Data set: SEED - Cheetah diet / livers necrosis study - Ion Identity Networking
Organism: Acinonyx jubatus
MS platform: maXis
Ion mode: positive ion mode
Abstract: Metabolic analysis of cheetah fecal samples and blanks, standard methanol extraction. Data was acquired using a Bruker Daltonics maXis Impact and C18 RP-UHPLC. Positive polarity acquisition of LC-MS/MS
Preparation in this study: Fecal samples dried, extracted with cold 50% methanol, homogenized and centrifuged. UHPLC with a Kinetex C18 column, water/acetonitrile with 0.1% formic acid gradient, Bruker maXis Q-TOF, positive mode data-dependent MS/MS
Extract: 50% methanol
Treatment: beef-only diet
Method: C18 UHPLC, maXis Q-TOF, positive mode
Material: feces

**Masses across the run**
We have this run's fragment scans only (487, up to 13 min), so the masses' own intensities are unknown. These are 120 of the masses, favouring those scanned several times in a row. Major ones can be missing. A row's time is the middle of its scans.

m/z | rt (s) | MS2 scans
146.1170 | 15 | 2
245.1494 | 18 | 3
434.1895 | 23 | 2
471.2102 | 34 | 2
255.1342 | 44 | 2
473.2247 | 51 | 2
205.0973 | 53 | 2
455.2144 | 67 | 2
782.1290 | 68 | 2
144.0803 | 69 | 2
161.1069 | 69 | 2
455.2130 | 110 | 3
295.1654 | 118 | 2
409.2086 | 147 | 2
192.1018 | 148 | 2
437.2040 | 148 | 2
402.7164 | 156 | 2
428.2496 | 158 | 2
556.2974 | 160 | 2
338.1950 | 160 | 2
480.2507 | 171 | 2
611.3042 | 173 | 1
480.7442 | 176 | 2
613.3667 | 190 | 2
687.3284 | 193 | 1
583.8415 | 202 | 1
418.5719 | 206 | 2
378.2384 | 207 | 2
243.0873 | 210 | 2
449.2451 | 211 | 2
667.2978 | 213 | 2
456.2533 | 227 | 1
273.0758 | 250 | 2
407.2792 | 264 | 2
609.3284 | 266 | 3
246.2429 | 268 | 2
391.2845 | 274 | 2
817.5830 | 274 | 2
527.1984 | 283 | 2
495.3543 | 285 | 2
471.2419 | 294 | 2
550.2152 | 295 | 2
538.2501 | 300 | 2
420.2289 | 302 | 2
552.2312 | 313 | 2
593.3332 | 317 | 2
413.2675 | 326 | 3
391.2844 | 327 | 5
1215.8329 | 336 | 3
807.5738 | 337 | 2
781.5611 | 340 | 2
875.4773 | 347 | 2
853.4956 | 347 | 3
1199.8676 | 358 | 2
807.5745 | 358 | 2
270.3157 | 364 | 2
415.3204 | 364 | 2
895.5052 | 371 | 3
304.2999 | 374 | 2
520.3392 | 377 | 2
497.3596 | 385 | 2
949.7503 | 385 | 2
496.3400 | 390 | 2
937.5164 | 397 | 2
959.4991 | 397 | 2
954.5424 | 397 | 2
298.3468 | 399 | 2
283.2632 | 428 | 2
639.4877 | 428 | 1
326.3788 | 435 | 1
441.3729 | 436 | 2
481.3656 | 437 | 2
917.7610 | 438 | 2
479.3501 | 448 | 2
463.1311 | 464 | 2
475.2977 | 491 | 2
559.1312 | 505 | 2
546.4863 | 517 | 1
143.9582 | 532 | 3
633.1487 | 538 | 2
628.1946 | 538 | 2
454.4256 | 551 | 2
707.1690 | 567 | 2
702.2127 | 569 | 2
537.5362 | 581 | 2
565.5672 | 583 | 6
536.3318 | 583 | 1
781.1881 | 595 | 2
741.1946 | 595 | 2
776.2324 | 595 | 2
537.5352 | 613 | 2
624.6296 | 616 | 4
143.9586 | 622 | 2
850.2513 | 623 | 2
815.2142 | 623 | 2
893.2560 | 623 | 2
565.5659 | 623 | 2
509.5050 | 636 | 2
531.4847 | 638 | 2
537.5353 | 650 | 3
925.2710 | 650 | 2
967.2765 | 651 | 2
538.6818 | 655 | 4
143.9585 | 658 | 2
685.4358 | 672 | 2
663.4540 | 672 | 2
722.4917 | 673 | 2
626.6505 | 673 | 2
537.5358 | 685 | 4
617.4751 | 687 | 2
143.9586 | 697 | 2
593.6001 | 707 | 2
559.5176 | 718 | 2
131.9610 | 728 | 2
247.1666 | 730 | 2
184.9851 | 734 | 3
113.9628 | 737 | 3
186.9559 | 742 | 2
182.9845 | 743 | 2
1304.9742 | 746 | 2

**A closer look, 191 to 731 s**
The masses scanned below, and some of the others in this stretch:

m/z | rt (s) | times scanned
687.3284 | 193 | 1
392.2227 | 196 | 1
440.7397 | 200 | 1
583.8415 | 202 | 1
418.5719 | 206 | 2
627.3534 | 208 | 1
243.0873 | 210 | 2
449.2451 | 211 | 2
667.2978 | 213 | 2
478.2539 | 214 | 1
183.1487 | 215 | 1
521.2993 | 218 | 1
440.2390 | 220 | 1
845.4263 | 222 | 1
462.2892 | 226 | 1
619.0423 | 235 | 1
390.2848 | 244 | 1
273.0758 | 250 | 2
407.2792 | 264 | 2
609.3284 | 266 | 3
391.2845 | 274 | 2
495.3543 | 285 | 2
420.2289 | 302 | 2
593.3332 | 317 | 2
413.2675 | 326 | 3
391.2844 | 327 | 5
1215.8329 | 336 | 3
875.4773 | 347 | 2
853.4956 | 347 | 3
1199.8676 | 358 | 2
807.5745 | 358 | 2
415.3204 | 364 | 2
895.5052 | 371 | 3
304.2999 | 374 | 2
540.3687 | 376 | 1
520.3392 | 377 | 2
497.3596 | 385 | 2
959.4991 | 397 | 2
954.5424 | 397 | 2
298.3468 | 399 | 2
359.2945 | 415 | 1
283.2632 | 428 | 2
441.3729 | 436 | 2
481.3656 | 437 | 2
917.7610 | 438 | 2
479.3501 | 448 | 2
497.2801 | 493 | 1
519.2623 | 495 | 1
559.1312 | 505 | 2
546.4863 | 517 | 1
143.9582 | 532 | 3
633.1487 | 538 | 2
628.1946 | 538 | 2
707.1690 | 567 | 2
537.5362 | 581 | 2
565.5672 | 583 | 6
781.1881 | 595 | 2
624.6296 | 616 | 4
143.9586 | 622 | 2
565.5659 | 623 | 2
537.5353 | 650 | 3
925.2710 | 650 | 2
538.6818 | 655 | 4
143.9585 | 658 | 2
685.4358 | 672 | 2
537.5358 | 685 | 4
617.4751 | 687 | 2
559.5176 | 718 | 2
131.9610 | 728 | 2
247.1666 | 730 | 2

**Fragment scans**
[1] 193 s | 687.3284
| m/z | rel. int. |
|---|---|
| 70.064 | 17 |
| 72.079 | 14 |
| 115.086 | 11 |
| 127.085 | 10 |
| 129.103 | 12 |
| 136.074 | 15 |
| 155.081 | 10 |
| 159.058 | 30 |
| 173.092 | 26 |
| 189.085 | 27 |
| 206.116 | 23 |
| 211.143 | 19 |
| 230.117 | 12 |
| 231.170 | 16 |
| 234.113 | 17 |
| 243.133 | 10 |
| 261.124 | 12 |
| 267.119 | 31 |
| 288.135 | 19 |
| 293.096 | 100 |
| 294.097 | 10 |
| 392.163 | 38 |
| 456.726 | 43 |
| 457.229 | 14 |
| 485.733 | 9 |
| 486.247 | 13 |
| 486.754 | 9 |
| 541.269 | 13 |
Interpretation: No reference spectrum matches. Formula: undetermined. Losses from the precursor: C6H10O4 to 541.269. Low-mass fragments fit 155.081 C7H11N2O2+, 115.086 C5H11N2O+.

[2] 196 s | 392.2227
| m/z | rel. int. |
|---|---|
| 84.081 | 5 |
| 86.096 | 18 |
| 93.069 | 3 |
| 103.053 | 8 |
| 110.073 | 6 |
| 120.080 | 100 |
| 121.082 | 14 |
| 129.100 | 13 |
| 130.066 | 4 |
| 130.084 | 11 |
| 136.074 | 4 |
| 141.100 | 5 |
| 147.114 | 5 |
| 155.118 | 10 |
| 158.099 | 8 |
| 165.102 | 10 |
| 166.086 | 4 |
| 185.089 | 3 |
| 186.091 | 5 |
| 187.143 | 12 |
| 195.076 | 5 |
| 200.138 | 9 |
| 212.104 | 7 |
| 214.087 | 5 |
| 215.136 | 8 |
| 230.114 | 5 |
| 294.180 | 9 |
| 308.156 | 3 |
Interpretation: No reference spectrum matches. Formula: undetermined. Low-mass fragments fit 165.102 C9H13N2O+, 155.118 C8H15N2O+, 120.080 C8H10N+, 103.053 C8H7+, 86.096 C5H12N+, 84.081 C5H10N+.

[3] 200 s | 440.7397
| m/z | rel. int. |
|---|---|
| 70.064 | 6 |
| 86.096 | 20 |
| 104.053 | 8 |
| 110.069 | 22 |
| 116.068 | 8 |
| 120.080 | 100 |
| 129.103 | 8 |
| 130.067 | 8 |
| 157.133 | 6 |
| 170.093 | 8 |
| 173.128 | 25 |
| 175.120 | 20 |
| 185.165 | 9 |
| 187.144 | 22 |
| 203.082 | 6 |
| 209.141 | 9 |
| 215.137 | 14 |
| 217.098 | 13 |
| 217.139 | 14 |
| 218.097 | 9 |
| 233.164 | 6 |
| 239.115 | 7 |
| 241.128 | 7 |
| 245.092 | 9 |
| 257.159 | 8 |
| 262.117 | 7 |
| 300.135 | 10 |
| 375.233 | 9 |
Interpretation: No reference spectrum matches. Formula: undetermined. Low-mass fragments fit 157.133 C8H17N2O+, 120.080 C8H10N+, 86.096 C5H12N+.

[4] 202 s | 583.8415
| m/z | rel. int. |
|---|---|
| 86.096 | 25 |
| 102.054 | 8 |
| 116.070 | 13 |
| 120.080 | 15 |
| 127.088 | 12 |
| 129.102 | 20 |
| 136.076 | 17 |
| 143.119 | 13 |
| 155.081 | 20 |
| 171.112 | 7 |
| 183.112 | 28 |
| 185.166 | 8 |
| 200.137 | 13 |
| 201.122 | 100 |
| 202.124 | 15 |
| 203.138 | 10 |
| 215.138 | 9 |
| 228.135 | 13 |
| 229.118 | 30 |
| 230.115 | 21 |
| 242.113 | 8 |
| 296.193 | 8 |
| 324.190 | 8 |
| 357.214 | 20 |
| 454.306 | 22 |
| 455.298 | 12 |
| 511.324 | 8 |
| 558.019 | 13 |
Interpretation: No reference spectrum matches. Formula: undetermined. Low-mass fragments fit 155.081 C7H11N2O2+, 129.102 C6H13N2O+, 120.080 C8H10N+, 116.070 C5H10NO2+, 86.096 C5H12N+.

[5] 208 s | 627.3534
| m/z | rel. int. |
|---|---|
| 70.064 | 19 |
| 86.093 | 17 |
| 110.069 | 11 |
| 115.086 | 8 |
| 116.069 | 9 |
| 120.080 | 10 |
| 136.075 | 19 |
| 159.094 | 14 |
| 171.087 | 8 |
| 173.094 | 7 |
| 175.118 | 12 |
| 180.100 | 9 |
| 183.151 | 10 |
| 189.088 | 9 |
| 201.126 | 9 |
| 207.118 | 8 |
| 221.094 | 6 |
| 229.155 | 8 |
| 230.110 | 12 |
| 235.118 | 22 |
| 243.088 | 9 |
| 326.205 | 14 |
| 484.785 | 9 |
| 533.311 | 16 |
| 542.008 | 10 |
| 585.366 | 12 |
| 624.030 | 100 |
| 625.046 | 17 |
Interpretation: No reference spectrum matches. Formula: undetermined. Low-mass fragments fit 136.075 C8H10NO+, 120.080 C8H10N+, 115.086 C5H11N2O+.

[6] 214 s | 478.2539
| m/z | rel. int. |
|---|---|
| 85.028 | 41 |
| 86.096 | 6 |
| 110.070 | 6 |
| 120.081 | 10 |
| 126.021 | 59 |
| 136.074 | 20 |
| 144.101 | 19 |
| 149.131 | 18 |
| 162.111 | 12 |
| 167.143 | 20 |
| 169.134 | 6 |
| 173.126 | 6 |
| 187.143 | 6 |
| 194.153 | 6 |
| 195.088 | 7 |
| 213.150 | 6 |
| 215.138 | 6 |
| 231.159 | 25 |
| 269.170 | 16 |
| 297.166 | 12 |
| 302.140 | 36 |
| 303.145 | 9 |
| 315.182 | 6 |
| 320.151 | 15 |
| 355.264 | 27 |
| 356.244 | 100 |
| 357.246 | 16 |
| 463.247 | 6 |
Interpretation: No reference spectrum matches. Formula: undetermined. Low-mass fragments fit 169.134 C9H17N2O+, 167.143 C11H19O+, 149.131 C11H17+, 144.101 C7H14NO2+, 120.081 C8H10N+, 86.096 C5H12N+, 85.028 C4H5O2+.

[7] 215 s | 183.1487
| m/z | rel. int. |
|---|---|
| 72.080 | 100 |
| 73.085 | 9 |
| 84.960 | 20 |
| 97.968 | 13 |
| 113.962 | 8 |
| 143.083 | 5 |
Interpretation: Tentative composition C10H19N2O+.
Annotated peaks:
- 72.080: C4H10N+

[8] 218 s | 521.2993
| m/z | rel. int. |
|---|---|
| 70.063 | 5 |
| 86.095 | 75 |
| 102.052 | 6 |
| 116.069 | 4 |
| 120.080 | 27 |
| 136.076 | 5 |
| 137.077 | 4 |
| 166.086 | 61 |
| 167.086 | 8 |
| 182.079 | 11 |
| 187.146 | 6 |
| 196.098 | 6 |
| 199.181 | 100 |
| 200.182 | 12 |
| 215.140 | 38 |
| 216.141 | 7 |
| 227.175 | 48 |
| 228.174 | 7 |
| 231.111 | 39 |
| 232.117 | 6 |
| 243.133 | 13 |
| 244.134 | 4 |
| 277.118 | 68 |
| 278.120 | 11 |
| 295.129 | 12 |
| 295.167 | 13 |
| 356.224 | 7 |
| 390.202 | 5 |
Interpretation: Likely formula C26H40N4O7 ([M+H]+, ion C26H41N4O7+).
Annotated peaks:
- 86.095: C5H12N+
- 116.069: C5H10NO2+
- 120.080: C8H10N+
- 136.076: C8H10NO+
- 166.086: C9H12NO2+
- 227.175: C12H23N2O2+
- 228.174: C16H22N+
- 231.111: C13H15N2O2+
- 243.133: C11H19N2O4+
- 277.118: C14H17N2O4+
- 295.167: C20H23O2+
Chance of each structure for C26H40N4O7 [M+H]+:
- CCC(C)C(N)C(=O)NC(C(=O)NC(CCC(=O)O)C(=O)NC(Cc1ccccc1)C(=O)O)C(C)CC (in silico) 0.11
- CCC(C)C(N)C(=O)NC(CC(C)C)C(=O)NC(CCC(=O)O)C(=O)NC(Cc1ccccc1)C(=O)O (in silico) 0.04
- CCC(C)C(NC(=O)C(N)CC(C)C)C(=O)NC(CCC(=O)O)C(=O)NC(Cc1ccccc1)C(=O)O (in silico) 0.04
- not listed 0.81

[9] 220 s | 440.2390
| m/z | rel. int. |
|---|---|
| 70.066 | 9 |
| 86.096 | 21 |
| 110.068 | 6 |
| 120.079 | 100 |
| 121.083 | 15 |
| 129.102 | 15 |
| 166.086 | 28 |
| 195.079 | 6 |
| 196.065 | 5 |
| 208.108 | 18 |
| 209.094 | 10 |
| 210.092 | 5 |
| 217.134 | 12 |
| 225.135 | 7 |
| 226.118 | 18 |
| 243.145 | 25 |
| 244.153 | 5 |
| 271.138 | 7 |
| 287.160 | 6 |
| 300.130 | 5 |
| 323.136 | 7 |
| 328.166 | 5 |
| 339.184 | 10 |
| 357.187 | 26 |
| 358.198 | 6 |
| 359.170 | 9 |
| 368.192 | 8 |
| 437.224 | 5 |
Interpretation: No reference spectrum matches. Formula: undetermined. Low-mass fragments fit 129.102 C6H13N2O+, 86.096 C5H12N+, 70.066 C4H8N+.

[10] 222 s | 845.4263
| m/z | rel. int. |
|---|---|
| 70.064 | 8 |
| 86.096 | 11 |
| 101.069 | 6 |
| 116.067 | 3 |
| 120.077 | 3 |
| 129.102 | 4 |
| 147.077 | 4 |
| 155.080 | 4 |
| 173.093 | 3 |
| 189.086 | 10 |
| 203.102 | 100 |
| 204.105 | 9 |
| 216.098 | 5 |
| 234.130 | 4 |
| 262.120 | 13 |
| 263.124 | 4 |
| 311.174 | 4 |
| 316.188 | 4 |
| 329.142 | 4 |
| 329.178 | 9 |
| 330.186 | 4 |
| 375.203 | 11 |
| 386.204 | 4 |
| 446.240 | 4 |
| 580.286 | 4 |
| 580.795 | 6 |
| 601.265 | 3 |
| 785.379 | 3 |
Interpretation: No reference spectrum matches. Formula: undetermined. Low-mass fragments fit 86.096 C5H12N+, 70.064 C4H8N+.

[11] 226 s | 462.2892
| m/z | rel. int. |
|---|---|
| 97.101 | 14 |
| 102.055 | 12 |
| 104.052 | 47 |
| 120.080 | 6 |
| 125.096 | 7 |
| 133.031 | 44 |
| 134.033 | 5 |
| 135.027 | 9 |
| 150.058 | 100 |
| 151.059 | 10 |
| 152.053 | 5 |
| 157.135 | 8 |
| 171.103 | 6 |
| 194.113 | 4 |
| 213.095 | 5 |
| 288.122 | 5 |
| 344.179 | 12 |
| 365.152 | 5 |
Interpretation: Tentative composition C23H44NO6S+.
Annotated peaks:
- 97.101: C7H13+
- 102.055: C4H8NO2+
- 104.052: C4H10NS+
- 120.080: C8H10N+
- 125.096: C8H13O+
- 133.031: C5H9O2S+
- 135.027: C4H7O5+
- 150.058: C5H12NO2S+
- 152.053: C8H10NS+
- 344.179: C21H28O2S+•

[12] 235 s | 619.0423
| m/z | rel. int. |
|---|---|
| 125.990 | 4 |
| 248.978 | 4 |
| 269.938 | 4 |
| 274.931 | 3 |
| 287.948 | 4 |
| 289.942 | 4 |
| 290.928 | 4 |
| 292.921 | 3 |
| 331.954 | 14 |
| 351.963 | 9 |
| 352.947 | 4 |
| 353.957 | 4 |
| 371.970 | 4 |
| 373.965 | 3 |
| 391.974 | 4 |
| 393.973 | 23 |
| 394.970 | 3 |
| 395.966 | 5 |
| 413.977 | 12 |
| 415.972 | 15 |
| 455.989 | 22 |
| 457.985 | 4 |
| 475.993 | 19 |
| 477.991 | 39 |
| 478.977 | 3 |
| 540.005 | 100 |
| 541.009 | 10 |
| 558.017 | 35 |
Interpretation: Likely inorganic or metal-containing ion.

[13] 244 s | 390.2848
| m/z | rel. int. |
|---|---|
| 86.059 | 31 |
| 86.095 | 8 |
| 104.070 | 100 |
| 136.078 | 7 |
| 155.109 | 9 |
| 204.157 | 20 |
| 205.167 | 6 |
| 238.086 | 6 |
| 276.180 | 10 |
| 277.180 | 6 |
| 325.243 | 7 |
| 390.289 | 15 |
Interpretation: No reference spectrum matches. Ranked ion formulas (unconfirmed): C20H40NO6+, score 0.55. Low-mass fragments fit 104.070 C4H10NO2+, 86.095 C5H12N+, 86.059 C4H8NO+.

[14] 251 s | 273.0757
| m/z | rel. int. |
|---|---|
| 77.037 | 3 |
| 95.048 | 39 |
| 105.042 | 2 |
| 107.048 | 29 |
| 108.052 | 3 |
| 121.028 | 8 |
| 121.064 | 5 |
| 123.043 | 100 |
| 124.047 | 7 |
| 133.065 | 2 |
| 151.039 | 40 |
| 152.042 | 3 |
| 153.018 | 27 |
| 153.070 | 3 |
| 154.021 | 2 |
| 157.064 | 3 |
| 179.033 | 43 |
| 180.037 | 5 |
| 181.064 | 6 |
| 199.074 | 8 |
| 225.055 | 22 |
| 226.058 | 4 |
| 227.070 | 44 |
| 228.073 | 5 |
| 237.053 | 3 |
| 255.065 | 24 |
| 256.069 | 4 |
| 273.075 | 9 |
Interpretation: Tentatively BIDD:ER0071, O=C1c2c(O)cc(O)cc2OCC1c1ccc(O)cc1 (C15H12O5, [M+H]+).
Annotated peaks:
- 95.048: C6H7O+
- 107.048: C7H7O+
- 121.028: C7H5O2+
- 121.064: C8H9O+
- 123.043: C7H7O2+
- 151.039: C8H7O3+
- 153.018: C7H5O4+
- 179.033: C9H7O4+
- 181.064: C13H9O+
- 199.074: C13H11O2+
- 225.055: C14H9O3+
- 227.070: C14H11O3+
- 255.065: C15H11O4+
- 273.075: C15H13O5+ precursor
Chance of each structure for C15H12O5 [M+H]+:
- BIDD:ER0071, O=C1c2c(O)cc(O)cc2OCC1c1ccc(O)cc1 0.52
- 6-Hydroxydihydrodaidzein, O=C1c2cc(O)c(O)cc2OCC1c1ccc(O)cc1 0.18
- 8-Hydroxydihydrodaidzein, O=C1c2ccc(O)c(O)c2OCC1c1ccc(O)cc1 0.05
- 7,8-dihydroxy-3-(4-hydroxyphenyl)-3,4-dihydrochromen-2-one, O=C1Oc2c(ccc(O)c2O)CC1c1ccc(O)cc1 0.04
- not listed 0.21

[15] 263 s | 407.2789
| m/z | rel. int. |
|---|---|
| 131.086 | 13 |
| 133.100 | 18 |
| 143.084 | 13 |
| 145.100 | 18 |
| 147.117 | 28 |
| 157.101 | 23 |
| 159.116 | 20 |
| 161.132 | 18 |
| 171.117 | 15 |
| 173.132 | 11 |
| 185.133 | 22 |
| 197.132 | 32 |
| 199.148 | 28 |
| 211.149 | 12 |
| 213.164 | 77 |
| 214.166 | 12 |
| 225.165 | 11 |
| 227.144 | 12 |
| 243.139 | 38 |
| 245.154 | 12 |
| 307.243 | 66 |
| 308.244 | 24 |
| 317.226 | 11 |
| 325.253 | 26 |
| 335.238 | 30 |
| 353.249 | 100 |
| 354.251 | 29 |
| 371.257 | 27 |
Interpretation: Composition C24H39O5+; not identified further. Another ion of the same compound would help confirm this.

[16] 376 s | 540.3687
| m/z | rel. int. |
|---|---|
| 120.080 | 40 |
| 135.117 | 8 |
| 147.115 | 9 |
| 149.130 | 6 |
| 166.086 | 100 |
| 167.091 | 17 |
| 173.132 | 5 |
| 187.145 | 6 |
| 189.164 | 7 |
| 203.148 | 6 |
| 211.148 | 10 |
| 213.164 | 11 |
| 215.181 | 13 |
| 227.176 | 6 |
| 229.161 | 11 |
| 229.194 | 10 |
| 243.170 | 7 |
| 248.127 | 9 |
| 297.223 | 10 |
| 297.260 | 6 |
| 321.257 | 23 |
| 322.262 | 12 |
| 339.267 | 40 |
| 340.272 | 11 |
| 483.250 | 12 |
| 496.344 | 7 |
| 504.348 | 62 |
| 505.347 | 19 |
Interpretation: Likely Phe-DCA, CC(CCC(=O)NC(Cc1ccccc1)C(=O)O)C1CCC2C3CCC4CC(O)CCC4(C)C3CC(O)C12C or a close isomer (C33H49NO5, [M+H]+). Class: Steroids and steroid derivatives. This scan alone may not settle the call.
Annotated peaks:
- 120.080: C8H10N+
- 166.086: C9H12NO2+
- 173.132: C13H17+
- 229.194: C17H25+
- 248.127: C14H18NO3+
- 321.257: C24H33+
- 339.267: C24H35O+
Chance of each structure for C33H49NO5 [M+H]+:
- Phe-DCA, CC(CCC(=O)NC(Cc1ccccc1)C(=O)O)C1CCC2C3CCC4CC(O)CCC4(C)C3CC(O)C12C 0.33
- Phenylalanine conjugated chenodeoxycholic acid, CC(CCC(=O)NC(Cc1ccccc1)C(=O)O)C1CCC2C3C(O)CC4CC(O)CCC4(C)C3CCC12C 0.08
- not listed 0.59

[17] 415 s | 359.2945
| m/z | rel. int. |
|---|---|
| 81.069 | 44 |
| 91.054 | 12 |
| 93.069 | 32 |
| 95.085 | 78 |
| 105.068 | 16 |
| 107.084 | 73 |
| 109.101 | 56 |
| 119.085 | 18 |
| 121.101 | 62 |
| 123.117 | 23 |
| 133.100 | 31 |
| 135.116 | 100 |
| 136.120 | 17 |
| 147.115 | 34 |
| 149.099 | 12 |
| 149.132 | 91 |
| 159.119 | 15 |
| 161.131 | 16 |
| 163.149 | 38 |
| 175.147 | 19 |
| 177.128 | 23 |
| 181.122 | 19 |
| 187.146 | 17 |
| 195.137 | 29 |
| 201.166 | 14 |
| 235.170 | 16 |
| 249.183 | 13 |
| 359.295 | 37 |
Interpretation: Tentatively Lithocholic acid, CC(CCC(=O)O)C1CCC2C3CCC4CC(O)CCC4(C)C3CCC12C (C24H40O3, [M+H-H2O]+). Class: Steroids and steroid derivatives.
Annotated peaks:
- 81.069: C6H9+
- 91.054: C7H7+
- 93.069: C7H9+
- 95.085: C7H11+
- 109.101: C8H13+
- 119.085: C9H11+
- 121.101: C9H13+
- 123.117: C9H15+
- 133.100: C10H13+
- 135.116: C10H15+
- 147.115: C11H15+
- 149.132: C11H17+
- 161.131: C12H17+
- 175.147: C13H19+
- 177.128: C12H17O+
- 181.122: C11H17O2+
- 187.146: C14H19+
- 195.137: C12H19O2+
- 359.295: C24H39O2+ precursor
Chance of each structure for C24H40O3 [M+H-H2O]+:
- Lithocholic acid, CC(CCC(=O)O)C1CCC2C3CCC4CC(O)CCC4(C)C3CCC12C 0.59
- CC(CCC(=O)O)C1CCC2C3CCC4CCCC(O)C4(C)C3CCC12C 0.04
- 7alpha-Hydroxy-5beta-cholan-24-oic Acid, CC(CCC(=O)O)C1CCC2C3C(O)CC4CCCCC4(C)C3CCC12C 0.03
- not listed 0.34

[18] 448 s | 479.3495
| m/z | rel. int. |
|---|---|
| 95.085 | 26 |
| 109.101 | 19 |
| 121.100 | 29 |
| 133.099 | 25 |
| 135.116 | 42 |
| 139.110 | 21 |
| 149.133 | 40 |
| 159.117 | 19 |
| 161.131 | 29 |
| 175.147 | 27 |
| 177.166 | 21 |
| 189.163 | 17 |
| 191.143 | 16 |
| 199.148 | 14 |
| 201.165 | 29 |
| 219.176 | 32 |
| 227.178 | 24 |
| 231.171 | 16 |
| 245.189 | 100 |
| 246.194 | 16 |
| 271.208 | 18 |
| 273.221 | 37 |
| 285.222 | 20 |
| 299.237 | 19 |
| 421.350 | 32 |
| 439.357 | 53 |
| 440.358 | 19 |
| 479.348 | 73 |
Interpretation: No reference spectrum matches. Formula: undetermined. Low-mass fragments fit 135.116 C10H15+, 121.100 C9H13+, 109.101 C8H13+, 95.085 C7H11+.

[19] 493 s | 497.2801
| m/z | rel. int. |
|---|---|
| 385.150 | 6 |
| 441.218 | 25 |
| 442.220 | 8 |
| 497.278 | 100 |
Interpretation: Composition C28H43NaO4P+; not identified further. Another ion of the same compound would help confirm this.

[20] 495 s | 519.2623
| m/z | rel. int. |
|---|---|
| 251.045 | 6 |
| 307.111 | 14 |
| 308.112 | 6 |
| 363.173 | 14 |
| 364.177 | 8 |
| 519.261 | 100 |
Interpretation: Tentative composition C32H36N2NaO3+. Another ion of the same compound would help confirm this.
Annotated peaks:
- 307.111: C23H15O+
- 363.173: C27H23O+
- 519.261: C32H36N2NaO3+ precursor

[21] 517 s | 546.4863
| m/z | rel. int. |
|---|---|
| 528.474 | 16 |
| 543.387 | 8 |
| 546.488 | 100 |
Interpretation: Composition C35H64NO3+; not identified further. This scan alone may not settle the call.
Annotated peaks:
- 528.474: C35H62NO2+
- 546.488: C35H64NO3+ precursor

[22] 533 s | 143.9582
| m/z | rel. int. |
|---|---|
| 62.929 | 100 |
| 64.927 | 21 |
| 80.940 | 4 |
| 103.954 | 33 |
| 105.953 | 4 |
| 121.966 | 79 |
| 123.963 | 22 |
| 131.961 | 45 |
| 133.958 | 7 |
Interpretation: Likely inorganic or metal-containing ion.

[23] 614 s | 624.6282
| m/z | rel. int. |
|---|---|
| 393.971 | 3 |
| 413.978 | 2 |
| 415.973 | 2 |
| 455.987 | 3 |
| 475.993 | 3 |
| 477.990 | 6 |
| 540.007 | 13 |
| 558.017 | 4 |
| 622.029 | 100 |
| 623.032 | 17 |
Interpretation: Tentative composition C40H82NO3+. Much of the strong signal is not assigned to this ion.

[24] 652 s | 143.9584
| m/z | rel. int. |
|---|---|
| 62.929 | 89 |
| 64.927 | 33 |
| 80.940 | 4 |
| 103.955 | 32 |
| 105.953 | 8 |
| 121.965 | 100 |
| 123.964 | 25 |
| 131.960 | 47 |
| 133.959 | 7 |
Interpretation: Likely inorganic or metal-containing ion.

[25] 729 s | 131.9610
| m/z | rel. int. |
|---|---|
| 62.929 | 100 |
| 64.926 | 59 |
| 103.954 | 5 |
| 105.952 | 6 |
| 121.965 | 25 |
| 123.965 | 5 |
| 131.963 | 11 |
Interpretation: Likely inorganic or metal-containing ion.

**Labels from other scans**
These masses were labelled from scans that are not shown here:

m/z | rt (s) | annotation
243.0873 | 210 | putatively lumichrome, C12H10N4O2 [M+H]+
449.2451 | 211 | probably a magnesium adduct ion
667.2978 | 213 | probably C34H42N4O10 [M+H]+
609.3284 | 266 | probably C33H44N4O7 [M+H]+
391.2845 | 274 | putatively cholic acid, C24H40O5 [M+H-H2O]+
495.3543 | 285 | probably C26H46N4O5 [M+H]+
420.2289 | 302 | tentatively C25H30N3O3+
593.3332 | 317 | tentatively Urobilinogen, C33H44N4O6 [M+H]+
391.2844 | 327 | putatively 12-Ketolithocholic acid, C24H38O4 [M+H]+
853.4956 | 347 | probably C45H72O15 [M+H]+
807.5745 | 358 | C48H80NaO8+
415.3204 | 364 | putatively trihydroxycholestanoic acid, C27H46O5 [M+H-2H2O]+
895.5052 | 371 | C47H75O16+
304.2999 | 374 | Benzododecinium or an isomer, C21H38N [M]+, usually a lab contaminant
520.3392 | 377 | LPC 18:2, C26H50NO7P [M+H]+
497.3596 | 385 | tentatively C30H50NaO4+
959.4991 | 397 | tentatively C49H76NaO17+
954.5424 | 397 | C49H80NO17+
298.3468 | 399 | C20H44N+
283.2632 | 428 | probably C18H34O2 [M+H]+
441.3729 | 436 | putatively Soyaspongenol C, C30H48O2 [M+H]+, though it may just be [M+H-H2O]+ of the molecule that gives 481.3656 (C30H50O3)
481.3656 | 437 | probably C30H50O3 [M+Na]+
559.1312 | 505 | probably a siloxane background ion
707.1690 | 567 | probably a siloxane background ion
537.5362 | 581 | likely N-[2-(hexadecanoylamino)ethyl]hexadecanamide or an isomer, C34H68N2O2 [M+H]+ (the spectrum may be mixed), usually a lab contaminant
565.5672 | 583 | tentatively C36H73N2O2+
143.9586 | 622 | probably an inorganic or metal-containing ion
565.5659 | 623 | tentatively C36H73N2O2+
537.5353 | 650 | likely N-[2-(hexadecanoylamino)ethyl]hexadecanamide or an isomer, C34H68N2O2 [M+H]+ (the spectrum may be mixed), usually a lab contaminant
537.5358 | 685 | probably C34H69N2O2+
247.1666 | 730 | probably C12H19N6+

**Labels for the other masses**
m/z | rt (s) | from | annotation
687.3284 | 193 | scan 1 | unknown
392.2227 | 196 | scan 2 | unknown
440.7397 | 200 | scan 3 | unknown
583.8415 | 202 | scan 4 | unknown
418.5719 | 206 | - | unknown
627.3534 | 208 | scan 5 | unknown
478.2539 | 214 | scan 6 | unknown
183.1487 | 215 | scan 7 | tentatively C10H19N2O+
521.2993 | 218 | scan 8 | probably C26H40N4O7 [M+H]+
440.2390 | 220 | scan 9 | unknown
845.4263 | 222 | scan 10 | unknown
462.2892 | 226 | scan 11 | tentatively C23H44NO6S+
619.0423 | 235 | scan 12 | probably an inorganic or metal-containing ion
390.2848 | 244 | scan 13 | unknown
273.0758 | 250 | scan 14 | tentatively BIDD:ER0071, C15H12O5 [M+H]+
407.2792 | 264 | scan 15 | probably C24H39O5+
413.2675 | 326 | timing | probably [M+Na]+ of the molecule that gives 391.2844 (putatively 12-Ketolithocholic acid)
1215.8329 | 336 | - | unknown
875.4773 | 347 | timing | probably [M+Na]+ of the molecule that gives 853.4956 (C45H72O15)
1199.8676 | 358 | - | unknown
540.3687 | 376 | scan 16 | likely Phe-DCA or an isomer, C33H49NO5 [M+H]+
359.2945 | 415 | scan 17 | tentatively Lithocholic acid, C24H40O3 [M+H-H2O]+
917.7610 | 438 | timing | probably [2M+H]+ of the molecule that gives 481.3656 (C30H50O3)
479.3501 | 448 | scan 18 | unknown
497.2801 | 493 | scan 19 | probably C28H43NaO4P+
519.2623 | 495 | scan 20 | tentatively C32H36N2NaO3+
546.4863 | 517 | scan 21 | probably C35H64NO3+
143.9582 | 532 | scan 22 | probably an inorganic or metal-containing ion
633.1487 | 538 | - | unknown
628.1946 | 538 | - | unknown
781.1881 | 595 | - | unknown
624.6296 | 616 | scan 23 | tentatively C40H82NO3+ (the spectrum may be mixed)
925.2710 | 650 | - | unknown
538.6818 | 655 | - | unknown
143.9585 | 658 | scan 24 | probably an inorganic or metal-containing ion
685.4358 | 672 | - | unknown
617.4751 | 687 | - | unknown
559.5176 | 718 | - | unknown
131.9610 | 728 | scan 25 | probably an inorganic or metal-containing ion

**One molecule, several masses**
- At 327 s, 2 masses probably come from one molecule, putatively 12-Ketolithocholic acid (C24H38O4): 391.2844 [M+H]+ and 413.2675 [M+Na]+.
- At 347 s, 2 masses probably come from one molecule, C45H72O15: 853.4956 [M+H]+ and 875.4773 [M+Na]+.
- At 437 s, 2 masses probably come from one molecule, C30H50O3: 481.3656 [M+Na]+ and 917.7610 [2M+H]+.